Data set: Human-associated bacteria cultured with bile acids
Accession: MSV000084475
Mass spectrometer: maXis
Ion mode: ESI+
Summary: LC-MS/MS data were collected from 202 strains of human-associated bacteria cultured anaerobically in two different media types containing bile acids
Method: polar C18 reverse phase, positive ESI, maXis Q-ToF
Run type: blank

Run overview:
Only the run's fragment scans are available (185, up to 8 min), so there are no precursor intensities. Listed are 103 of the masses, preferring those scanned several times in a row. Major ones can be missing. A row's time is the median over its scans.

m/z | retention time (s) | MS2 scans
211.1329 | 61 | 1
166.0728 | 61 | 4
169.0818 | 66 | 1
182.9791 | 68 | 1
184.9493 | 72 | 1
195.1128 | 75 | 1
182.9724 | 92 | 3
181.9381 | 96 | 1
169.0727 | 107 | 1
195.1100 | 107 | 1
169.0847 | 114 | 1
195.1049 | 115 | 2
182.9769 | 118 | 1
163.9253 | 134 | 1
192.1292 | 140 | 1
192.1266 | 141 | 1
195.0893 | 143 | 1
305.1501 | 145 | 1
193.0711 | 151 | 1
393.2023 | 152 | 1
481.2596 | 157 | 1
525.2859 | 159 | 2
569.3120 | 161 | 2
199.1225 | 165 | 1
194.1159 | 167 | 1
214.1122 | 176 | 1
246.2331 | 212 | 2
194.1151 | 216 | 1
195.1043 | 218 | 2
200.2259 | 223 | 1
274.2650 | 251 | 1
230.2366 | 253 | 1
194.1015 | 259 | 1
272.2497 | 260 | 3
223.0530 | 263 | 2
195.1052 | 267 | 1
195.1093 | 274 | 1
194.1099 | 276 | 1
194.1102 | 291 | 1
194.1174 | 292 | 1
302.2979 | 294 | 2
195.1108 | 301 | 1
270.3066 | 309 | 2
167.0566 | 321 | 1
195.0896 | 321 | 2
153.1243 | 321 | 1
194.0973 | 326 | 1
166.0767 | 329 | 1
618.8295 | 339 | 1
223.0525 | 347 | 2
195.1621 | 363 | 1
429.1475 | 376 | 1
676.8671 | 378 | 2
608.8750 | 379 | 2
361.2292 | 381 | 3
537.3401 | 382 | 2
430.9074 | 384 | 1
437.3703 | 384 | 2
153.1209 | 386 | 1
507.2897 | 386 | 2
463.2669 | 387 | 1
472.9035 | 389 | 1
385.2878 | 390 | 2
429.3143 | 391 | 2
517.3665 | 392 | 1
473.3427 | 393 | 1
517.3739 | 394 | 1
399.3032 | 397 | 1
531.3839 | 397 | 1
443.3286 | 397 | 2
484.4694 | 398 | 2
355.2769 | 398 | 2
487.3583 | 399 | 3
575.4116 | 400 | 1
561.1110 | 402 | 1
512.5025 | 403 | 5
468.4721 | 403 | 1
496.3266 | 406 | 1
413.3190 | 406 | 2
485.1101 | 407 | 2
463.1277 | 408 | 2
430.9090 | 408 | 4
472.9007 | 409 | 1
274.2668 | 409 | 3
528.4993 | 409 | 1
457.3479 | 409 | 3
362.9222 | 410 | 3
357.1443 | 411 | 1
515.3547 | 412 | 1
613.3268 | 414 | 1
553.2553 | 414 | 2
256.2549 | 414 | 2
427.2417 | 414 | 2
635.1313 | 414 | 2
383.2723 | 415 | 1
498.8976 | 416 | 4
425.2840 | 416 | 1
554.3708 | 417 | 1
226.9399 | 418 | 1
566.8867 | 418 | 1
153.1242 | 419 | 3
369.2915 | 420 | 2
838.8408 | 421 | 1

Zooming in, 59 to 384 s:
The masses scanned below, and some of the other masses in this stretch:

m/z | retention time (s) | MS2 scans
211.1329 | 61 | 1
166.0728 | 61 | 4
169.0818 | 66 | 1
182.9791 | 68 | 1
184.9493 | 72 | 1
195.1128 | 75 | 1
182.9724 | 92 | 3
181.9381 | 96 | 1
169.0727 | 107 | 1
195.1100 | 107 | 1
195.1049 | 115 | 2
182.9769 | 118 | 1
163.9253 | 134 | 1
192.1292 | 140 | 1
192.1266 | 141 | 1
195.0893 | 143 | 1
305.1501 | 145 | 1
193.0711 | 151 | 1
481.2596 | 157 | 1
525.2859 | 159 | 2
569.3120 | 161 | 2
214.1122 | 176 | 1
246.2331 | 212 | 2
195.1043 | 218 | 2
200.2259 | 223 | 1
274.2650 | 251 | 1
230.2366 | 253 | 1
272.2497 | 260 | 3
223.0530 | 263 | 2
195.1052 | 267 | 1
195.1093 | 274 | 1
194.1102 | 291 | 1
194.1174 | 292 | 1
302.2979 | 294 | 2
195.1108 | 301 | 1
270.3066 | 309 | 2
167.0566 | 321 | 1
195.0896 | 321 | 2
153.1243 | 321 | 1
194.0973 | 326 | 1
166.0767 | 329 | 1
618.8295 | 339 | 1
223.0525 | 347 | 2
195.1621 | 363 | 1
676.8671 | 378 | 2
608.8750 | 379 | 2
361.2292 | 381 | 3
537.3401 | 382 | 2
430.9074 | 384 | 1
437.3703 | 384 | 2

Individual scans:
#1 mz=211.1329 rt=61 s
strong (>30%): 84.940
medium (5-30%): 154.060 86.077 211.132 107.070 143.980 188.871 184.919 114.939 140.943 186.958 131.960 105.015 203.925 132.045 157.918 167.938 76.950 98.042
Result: Tentative composition C12H19O3+. This ion alone may not settle the call. Much of the strong signal is not assigned to this ion.

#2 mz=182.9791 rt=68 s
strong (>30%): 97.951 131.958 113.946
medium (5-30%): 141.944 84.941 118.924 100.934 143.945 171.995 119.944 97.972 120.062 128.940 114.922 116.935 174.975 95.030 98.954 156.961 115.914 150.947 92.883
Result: Reads as inorganic or metal-containing ion.

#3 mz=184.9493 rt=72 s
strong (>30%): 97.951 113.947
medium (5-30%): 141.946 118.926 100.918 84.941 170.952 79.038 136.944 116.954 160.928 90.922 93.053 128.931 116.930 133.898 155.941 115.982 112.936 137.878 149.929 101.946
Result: Reads as inorganic or metal-containing ion.

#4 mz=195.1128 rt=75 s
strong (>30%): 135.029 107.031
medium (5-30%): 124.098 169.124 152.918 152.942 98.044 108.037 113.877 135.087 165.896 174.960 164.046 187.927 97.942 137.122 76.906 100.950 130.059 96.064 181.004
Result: The ion is C10H15N2O2+. A better scan would help confirm this. Much of the strong signal is not assigned to this ion.

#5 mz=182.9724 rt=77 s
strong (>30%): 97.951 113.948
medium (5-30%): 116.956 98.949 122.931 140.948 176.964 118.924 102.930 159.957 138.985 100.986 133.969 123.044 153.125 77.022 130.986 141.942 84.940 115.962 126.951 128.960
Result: Reads as inorganic or metal-containing ion.

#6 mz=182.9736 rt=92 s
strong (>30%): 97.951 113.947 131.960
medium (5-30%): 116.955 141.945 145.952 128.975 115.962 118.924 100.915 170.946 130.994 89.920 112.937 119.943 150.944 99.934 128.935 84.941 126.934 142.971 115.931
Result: Reads as inorganic or metal-containing ion.

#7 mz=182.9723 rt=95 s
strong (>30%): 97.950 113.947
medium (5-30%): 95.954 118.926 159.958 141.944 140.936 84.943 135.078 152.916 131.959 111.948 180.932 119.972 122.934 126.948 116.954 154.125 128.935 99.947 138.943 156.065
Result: Reads as inorganic or metal-containing ion.

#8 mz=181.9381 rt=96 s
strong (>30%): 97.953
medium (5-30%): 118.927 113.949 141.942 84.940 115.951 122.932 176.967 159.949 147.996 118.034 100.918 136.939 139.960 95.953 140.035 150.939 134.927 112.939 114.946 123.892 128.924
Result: Reads as inorganic or metal-containing ion.

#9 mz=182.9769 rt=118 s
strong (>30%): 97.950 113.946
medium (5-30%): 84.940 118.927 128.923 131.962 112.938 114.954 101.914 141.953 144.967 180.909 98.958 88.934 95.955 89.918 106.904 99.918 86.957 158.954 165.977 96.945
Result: Reads as inorganic or metal-containing ion.

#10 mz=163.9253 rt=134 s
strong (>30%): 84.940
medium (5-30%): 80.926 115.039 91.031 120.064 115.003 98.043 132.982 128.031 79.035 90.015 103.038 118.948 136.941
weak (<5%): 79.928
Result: No confident match or formula.

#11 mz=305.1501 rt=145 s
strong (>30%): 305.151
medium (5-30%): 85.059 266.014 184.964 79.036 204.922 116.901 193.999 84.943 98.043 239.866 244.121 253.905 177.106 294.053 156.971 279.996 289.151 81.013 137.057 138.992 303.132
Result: Tentative composition C16H21N2O4+. Possibly formed in the source.

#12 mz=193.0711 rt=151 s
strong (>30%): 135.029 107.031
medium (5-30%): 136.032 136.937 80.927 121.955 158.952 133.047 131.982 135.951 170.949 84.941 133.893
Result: Tentative composition C7H13O6+.
Annotated peaks: 135.029 C4H7O5+

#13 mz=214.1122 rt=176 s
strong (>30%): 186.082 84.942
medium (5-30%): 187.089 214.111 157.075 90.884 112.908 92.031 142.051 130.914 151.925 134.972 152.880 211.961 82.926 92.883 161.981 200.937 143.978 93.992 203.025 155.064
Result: Tentative composition C8H16N5S+.

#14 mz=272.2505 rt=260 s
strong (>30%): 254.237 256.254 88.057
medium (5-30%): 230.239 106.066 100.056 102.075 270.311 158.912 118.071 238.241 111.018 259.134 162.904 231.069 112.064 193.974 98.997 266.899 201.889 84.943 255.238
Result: Losses from the precursor: C2H2O to 230.239.

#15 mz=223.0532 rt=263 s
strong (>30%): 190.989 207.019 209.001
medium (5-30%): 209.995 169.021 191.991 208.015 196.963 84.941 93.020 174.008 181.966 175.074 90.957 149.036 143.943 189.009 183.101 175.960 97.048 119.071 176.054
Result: Losses from the precursor: 3 H2O to 169.021.

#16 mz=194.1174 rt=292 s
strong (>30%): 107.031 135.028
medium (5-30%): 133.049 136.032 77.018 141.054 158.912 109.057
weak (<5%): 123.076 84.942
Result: Tentative composition C11H16NO2+. Much of the strong signal is not assigned to this ion.

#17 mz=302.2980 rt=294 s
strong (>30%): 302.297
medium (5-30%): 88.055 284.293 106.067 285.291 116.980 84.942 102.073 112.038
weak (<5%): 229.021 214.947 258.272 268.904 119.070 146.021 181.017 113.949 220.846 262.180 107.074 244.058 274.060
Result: No annotation.

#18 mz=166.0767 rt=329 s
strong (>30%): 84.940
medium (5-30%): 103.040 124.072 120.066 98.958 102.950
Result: No confident match or formula.

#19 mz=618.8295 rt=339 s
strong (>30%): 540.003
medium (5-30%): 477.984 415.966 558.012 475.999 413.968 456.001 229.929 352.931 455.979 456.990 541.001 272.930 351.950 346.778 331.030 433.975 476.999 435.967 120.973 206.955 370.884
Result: Reads as inorganic or metal-containing ion.

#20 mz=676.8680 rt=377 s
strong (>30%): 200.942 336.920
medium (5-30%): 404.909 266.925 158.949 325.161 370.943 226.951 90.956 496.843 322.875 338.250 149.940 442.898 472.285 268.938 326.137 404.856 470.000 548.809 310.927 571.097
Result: Reads as inorganic or metal-containing ion.

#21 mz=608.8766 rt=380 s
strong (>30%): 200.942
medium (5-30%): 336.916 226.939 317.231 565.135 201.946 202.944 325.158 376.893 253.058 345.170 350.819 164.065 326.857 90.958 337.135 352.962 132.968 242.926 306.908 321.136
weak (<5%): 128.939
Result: Reads as inorganic or metal-containing ion.

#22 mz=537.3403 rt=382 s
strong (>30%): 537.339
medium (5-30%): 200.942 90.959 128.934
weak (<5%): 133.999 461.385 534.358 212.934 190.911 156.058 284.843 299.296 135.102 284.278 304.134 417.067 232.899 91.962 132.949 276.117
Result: Tentative composition C28H50NaO8+. A better scan would help confirm this.

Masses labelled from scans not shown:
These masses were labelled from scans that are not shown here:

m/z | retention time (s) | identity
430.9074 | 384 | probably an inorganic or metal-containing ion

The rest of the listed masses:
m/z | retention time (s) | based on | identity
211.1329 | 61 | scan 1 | tentatively C12H19O3+ (the spectrum may be mixed)
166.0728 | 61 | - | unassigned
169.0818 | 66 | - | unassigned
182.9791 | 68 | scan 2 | probably an inorganic or metal-containing ion
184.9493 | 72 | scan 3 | probably an inorganic or metal-containing ion
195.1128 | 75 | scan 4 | probably C10H15N2O2+ (the spectrum may be mixed)
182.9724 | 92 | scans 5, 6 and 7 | probably an inorganic or metal-containing ion
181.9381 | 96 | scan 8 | probably an inorganic or metal-containing ion
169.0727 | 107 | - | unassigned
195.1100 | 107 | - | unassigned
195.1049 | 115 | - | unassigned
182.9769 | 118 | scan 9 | probably an inorganic or metal-containing ion
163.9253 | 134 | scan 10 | unassigned
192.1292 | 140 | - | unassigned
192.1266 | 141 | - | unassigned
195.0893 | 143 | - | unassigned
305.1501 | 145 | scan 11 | tentatively C16H21N2O4+
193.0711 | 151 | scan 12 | tentatively C7H13O6+
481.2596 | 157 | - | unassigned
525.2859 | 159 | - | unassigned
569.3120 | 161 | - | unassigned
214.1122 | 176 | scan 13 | tentatively C8H16N5S+
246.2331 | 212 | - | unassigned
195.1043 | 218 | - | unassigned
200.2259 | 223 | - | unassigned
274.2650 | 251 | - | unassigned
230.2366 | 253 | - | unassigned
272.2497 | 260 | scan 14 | unassigned
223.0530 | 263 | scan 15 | unassigned
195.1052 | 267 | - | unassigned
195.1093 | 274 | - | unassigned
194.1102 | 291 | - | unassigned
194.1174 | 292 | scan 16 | tentatively C11H16NO2+ (the spectrum may be mixed)
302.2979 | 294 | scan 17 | unassigned
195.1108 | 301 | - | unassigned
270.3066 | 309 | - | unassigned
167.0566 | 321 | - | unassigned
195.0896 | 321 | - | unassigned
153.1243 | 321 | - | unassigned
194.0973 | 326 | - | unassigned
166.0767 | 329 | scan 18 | unassigned
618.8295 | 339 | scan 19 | probably an inorganic or metal-containing ion
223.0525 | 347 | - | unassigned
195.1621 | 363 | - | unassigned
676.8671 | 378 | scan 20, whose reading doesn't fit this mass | unassigned
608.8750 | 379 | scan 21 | probably an inorganic or metal-containing ion
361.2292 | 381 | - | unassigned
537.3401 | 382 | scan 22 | tentatively C28H50NaO8+
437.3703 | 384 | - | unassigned